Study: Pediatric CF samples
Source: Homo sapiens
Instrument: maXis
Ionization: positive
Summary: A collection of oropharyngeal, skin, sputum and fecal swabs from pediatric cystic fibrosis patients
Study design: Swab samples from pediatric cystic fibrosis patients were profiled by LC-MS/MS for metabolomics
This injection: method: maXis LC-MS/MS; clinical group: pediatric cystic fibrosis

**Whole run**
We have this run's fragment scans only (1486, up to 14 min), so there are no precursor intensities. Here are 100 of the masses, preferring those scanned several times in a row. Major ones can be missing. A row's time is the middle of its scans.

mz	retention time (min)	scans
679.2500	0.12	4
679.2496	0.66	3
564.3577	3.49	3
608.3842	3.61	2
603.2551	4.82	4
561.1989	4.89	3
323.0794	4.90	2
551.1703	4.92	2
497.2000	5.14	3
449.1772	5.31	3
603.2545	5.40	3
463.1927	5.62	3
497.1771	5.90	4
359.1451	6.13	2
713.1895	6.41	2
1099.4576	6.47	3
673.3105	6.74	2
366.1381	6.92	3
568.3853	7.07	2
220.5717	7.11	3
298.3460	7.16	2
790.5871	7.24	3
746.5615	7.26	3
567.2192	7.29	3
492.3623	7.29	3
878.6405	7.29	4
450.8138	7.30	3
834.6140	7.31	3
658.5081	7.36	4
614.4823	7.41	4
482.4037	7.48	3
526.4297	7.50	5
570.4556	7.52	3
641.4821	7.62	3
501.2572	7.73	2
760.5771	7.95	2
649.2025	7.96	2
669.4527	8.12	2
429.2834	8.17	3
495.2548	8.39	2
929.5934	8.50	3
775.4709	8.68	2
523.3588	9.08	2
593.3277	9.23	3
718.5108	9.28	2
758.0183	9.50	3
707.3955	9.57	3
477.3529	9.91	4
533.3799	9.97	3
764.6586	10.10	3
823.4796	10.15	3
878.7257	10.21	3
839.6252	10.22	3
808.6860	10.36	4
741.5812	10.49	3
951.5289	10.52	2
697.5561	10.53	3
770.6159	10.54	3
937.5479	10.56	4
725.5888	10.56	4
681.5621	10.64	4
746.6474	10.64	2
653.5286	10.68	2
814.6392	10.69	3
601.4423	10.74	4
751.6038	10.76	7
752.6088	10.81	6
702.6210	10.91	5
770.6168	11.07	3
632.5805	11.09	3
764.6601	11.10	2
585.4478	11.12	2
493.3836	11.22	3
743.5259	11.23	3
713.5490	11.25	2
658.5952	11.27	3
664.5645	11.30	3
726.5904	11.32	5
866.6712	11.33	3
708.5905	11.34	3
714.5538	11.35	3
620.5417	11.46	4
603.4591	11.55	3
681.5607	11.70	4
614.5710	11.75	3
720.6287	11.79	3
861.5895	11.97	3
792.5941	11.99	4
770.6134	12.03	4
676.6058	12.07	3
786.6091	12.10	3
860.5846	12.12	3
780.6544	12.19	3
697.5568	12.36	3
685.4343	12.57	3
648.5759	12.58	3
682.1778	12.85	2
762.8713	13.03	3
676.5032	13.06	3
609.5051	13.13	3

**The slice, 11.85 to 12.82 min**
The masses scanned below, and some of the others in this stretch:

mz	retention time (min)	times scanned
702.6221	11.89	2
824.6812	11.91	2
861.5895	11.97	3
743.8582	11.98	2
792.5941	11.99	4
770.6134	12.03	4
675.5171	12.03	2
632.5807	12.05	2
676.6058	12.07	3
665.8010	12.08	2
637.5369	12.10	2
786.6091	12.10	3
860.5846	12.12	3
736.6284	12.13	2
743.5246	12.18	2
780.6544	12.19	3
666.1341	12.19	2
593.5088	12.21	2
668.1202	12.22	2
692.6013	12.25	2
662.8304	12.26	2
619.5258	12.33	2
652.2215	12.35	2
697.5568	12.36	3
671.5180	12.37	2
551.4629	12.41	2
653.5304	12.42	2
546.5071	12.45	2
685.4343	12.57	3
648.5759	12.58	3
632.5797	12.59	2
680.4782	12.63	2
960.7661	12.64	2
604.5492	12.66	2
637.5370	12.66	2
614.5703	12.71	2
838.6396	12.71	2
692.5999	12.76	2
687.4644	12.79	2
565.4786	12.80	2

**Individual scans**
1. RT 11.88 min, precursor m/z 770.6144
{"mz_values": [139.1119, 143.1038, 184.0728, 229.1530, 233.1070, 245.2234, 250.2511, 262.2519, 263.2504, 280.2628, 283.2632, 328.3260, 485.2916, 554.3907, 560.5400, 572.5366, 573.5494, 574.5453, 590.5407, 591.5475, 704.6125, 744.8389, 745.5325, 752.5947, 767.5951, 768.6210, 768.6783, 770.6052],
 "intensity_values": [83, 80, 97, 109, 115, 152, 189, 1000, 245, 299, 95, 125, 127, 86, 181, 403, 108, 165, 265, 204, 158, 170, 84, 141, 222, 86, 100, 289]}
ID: Probably HexCer 38:2;O3, C44H83NO9, as [M+H]+.
Assigned peaks:
- 139.1119 = C9H15O+
- 250.2511 = C17H32N+
- 262.2519 = C18H32N+
- 280.2628 = C18H34NO+
- 283.2632 = C18H35O2+
- 560.5400 = C37H70NO2+
- 572.5366 = C38H70NO2+
- 574.5453 = C42H70+•
- 590.5407 = C42H70O+•
- 591.5475 = C42H71O+
- 770.6052 = precursor

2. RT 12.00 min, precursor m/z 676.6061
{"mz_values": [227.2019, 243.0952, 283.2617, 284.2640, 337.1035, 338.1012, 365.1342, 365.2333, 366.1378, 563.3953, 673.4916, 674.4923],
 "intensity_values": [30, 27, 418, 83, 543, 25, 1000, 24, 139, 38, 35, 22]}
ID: Tentative composition C39H82NO7+.

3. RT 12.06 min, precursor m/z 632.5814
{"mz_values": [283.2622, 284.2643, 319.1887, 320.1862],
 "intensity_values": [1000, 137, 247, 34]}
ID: [M+NH4]+ of C37H74O6; a weak lead is CCCCCCCCCCCCCCCC(=O)OCCOCCOCCOCCOCCCCCCCCCCCCC or something close to it. Likely class: Fatty Acyls.
Ranked candidates for C37H74O6 [M+NH4]+:
- CCCCCCCCCCCCCCCC(=O)OCCOCCOCCOCCOCCCCCCCCCCCCC 39%
- none of these 61%
Assigned peaks:
- 283.2622 = C18H35O2+

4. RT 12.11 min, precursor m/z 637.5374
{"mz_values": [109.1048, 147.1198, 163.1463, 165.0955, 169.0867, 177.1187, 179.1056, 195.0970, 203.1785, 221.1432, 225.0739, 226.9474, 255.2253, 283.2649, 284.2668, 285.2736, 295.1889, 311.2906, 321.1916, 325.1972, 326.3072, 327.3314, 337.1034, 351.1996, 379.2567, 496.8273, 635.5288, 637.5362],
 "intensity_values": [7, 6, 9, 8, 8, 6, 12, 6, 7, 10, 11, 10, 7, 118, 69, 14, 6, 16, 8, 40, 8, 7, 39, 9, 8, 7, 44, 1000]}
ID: Comes out with scan 3, and together they fit one molecule, C37H74O6, as [M+NH4]+ there and [M+Na]+ here. Going by this scan only: Tentative composition C39H73O6+. A better scan would help confirm this.

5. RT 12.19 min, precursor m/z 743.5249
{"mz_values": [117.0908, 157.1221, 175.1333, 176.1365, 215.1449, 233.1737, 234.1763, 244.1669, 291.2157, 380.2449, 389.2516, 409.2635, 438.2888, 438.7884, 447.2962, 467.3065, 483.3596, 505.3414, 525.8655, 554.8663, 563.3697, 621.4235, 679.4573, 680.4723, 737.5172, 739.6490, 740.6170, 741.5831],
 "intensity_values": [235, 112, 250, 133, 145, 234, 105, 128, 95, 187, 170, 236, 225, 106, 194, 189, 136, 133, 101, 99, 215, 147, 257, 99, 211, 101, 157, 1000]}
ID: By mass alone: 157.1221 C9H17O2+, 117.0908 C6H13O2+.

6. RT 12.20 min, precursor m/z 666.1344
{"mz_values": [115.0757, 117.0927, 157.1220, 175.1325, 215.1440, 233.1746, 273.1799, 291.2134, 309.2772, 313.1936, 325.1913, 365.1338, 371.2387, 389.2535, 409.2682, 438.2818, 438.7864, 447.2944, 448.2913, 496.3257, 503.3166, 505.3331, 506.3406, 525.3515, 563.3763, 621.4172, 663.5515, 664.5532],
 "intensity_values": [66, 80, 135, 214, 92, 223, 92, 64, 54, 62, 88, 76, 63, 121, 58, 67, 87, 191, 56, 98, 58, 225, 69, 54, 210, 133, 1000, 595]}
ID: By mass alone: 157.1220 C9H17O2+, 115.0757 C6H11O2+.

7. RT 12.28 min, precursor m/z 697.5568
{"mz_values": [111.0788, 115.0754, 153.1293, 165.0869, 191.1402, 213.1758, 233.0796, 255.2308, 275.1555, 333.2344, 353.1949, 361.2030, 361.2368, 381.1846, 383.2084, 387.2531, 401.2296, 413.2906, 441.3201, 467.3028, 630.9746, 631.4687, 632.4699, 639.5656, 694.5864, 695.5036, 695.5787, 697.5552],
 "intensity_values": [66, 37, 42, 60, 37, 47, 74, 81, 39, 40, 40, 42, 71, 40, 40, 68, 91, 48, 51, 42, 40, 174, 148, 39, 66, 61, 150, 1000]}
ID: By mass alone: 115.0754 C6H11O2+.

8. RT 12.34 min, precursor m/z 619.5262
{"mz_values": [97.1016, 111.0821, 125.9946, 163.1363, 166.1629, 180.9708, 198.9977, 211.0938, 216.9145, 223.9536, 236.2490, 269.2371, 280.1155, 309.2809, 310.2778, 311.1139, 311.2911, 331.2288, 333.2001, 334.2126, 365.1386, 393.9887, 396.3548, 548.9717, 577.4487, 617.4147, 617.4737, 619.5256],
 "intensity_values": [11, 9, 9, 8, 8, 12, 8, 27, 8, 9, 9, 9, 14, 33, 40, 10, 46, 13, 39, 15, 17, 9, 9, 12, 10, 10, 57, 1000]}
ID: Tentative composition C39H71O5+. A better scan would help confirm this.

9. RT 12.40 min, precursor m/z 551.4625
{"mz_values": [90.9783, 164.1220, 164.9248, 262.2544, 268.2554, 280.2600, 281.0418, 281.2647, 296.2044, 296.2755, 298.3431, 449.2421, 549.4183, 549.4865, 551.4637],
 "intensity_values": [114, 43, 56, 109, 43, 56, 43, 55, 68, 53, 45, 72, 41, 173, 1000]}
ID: Tentative composition C32H64NaO5+. This ion alone may not settle the call.

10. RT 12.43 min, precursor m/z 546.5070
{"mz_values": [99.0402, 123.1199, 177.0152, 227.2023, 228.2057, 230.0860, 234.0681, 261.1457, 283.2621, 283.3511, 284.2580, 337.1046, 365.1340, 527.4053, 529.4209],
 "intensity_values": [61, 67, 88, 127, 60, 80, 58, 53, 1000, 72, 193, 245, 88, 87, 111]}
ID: Likely formula C32H64O5 ([M+NH4]+, ion C32H68NO5+). Likely class: Fatty Acyls. A better scan would help confirm this.
Ranked candidates for C32H64O5 [M+NH4]+:
- 2-[2-(2-decoxyethoxy)ethoxy]ethyl hexadecanoate, CCCCCCCCCCCCCCCC(=O)OCCOCCOCCOCCCCCCCCCC 38%
- none of these 62%
Assigned peaks:
- 283.2621 = C18H35O2+
- 284.2580 = C17H34NO2+

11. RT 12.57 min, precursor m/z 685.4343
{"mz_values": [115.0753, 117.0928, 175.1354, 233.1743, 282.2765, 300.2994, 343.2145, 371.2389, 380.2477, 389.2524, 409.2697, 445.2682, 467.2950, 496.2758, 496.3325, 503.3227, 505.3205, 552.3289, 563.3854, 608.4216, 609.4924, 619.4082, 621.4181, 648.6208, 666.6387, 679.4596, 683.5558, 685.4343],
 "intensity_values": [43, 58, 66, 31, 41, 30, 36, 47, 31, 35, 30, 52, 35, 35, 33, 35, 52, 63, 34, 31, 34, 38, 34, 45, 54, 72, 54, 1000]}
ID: Composition C42H63NaO4P+; not identified further. This ion alone may not settle the call.

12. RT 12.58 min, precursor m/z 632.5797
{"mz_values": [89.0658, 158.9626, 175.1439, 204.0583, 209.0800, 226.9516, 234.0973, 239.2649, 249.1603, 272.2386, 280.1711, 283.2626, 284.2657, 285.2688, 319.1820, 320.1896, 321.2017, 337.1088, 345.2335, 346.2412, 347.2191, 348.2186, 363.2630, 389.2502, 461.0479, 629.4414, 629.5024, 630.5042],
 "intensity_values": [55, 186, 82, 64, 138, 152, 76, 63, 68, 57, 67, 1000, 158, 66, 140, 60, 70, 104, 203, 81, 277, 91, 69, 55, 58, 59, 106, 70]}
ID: Composition C37H78NO6+; not identified further. A better scan would help confirm this.

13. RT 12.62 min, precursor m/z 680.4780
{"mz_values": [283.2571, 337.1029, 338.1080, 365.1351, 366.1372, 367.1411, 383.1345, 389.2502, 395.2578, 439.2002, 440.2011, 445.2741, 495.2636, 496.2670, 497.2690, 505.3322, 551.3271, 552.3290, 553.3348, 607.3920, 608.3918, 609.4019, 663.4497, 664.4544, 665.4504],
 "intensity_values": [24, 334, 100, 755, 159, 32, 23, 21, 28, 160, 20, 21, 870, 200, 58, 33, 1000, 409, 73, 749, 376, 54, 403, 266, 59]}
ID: Likely Tris(2,4-di-tert-butylphenyl)phosphate, CC(C)(C)c1ccc(OP(=O)(Oc2ccc(C(C)(C)C)cc2C(C)(C)C)Oc2ccc(C(C)(C)C)cc2C(C)(C)C)c(C(C)(C)C)c1 (C42H63O4P, [M+NH4]+). Likely class: Organic phosphoric acids and derivatives. A better scan would help confirm this.
Ranked candidates for C42H63O4P [M+NH4]+:
- Tris(2,4-di-tert-butylphenyl)phosphate, CC(C)(C)c1ccc(OP(=O)(Oc2ccc(C(C)(C)C)cc2C(C)(C)C)Oc2ccc(C(C)(C)C)cc2C(C)(C)C)c(C(C)(C)C)c1 75%
- none of these 25%
Assigned peaks:
- 439.2002 = C26H32O4P+
- 495.2636 = C30H40O4P+
- 551.3271 = C34H48O4P+
- 607.3920 = C38H56O4P+ loss of C4H11N
- 609.4019 = C38H58O4P+ loss of C4H9N
- 663.4497 = C42H64O4P+ loss of NH3

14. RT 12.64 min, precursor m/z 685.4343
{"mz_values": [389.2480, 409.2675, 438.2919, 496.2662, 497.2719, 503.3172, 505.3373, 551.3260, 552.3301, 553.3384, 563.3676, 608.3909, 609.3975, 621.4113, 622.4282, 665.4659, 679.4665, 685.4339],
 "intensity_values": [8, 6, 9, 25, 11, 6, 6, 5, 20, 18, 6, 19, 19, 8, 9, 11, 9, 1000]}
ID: Comes out with scan 13, and the two masses fit one molecule, C42H63O4P, as [M+NH4]+ there and [M+Na]+ here. So this ion is probably C42H63NaO4P+.

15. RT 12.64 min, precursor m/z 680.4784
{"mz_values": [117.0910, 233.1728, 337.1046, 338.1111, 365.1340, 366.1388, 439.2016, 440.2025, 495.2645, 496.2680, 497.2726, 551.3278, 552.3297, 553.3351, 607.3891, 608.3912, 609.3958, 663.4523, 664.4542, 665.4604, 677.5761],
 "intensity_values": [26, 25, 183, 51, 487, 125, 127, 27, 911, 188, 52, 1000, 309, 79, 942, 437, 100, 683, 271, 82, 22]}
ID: Likely Tris(2,4-di-tert-butylphenyl)phosphate, CC(C)(C)c1ccc(OP(=O)(Oc2ccc(C(C)(C)C)cc2C(C)(C)C)Oc2ccc(C(C)(C)C)cc2C(C)(C)C)c(C(C)(C)C)c1 (C42H63O4P, [M+NH4]+). Likely class: Organic phosphoric acids and derivatives.
Ranked candidates for C42H63O4P [M+NH4]+:
- Tris(2,4-di-tert-butylphenyl)phosphate, CC(C)(C)c1ccc(OP(=O)(Oc2ccc(C(C)(C)C)cc2C(C)(C)C)Oc2ccc(C(C)(C)C)cc2C(C)(C)C)c(C(C)(C)C)c1 79%
- none of these 21%
Assigned peaks:
- 439.2016 = C26H32O4P+
- 495.2645 = C30H40O4P+
- 551.3278 = C34H48O4P+
- 607.3891 = C38H56O4P+ loss of C4H11N
- 663.4523 = C42H64O4P+ loss of NH3

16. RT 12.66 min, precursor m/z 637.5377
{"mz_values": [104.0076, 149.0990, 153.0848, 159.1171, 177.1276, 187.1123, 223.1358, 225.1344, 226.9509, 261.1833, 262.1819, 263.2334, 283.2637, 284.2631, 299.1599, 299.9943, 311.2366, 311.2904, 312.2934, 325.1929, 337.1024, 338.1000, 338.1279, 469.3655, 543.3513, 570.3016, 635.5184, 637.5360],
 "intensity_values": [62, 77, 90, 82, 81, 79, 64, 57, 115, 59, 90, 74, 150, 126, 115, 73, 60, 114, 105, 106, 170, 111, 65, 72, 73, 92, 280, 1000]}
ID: By mass alone: 159.1171 C12H15+.

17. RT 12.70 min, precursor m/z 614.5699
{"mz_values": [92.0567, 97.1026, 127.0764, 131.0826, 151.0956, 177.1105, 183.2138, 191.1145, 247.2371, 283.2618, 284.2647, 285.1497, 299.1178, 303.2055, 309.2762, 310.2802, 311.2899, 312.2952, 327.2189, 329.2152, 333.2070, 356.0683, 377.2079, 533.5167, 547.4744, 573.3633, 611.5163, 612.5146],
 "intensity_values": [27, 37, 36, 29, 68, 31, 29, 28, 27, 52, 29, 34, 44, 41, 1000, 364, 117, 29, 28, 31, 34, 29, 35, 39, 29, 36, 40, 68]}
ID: Tentative composition C37H76NO5+.

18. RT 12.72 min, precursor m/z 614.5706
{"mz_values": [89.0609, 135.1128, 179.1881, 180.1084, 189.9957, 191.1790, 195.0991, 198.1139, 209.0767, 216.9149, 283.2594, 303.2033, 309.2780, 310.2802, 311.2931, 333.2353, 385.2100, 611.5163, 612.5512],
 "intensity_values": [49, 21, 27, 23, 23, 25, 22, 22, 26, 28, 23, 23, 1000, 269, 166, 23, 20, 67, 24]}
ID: Likely formula C37H72O5 ([M+NH4]+, ion C37H76NO5+).
Assigned peaks:
- 309.2780 = C20H37O2+
- 311.2931 = C20H39O2+

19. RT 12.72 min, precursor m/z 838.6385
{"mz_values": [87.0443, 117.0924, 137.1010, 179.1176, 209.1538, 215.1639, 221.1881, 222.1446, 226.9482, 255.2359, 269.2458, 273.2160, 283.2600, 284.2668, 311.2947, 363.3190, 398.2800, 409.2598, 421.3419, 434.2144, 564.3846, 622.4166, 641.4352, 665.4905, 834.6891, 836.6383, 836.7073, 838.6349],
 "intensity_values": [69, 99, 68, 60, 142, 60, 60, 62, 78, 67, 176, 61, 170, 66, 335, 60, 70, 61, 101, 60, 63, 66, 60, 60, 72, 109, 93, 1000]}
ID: Tentative composition C46H89NNaO10+. This ion alone may not settle the call.

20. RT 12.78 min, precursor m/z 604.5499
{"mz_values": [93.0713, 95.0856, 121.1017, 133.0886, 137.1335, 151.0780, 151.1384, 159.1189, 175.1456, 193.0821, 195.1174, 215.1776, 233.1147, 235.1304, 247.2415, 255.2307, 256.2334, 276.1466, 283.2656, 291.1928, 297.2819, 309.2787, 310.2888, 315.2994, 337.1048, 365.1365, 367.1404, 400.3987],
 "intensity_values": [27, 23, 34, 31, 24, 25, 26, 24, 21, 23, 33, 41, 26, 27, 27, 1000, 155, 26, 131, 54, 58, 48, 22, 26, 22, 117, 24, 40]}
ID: Tentative composition C35H74NO6+.
Ranked candidates for C35H70O6 [M+NH4]+:
- CCCCCCCCCCCCCOCCOCCOCCOCCOC(=O)CCCCCCCCCCCCC (in silico) 17%
- none of these 83%
Assigned peaks:
- 255.2307 = C16H31O2+
- 309.2787 = C20H37O2+

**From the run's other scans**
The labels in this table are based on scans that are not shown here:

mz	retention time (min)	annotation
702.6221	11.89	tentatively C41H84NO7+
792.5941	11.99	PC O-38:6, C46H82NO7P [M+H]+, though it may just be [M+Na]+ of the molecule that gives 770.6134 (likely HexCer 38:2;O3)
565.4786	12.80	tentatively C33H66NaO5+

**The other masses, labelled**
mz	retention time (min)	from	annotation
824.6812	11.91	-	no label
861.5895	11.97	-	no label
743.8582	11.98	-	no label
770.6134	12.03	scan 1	likely HexCer 38:2;O3, C44H83NO9 [M+H]+
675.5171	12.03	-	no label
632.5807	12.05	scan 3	tentatively CCCCCCCCCCCCCCCC(=O)OCCOCCOCCOCCOCCCCCCCCCCCCC or an isomer, C37H74O6 [M+NH4]+, usually a lab contaminant
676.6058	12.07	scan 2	tentatively C39H82NO7+
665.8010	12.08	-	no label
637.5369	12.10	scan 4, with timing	tentatively C39H73O6+, though it may just be [M+Na]+ of the molecule that gives 632.5807 (C37H74O6), usually a lab contaminant
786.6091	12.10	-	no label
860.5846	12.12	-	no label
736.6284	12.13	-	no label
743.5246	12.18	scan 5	no label
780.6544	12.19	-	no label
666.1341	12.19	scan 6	no label
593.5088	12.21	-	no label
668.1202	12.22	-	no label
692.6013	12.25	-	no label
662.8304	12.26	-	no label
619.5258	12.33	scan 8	tentatively C39H71O5+
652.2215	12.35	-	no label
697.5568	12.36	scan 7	no label
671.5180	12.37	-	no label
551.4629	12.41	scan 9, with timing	probably [M+Na]+ of the molecule that gives 546.5071 (C32H64O5)
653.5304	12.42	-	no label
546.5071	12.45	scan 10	probably C32H64O5 [M+NH4]+
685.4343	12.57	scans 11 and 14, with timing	probably [M+Na]+ of the molecule that gives 680.4782 (likely Tris(2,4-di-tert-butylphenyl)phosphate), usually a lab contaminant
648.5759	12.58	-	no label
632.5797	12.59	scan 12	probably C37H78NO6+
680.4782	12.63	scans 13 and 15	likely Tris(2,4-di-tert-butylphenyl)phosphate, C42H63O4P [M+NH4]+, usually a lab contaminant
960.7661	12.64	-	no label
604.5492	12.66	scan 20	tentatively C35H74NO6+
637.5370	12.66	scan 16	no label
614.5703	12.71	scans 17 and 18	probably C37H72O5 [M+NH4]+
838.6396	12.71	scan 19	tentatively C46H89NNaO10+
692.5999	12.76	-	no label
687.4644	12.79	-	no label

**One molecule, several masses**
- At 12.45 min, 2 masses probably come from one molecule, C32H64O5: 546.5071 [M+NH4]+ and 551.4629 [M+Na]+.
- At 12.63 min, 2 masses probably come from one molecule, likely Tris(2,4-di-tert-butylphenyl)phosphate (C42H63O4P), usually a lab contaminant: 680.4782 [M+NH4]+ and 685.4343 [M+Na]+.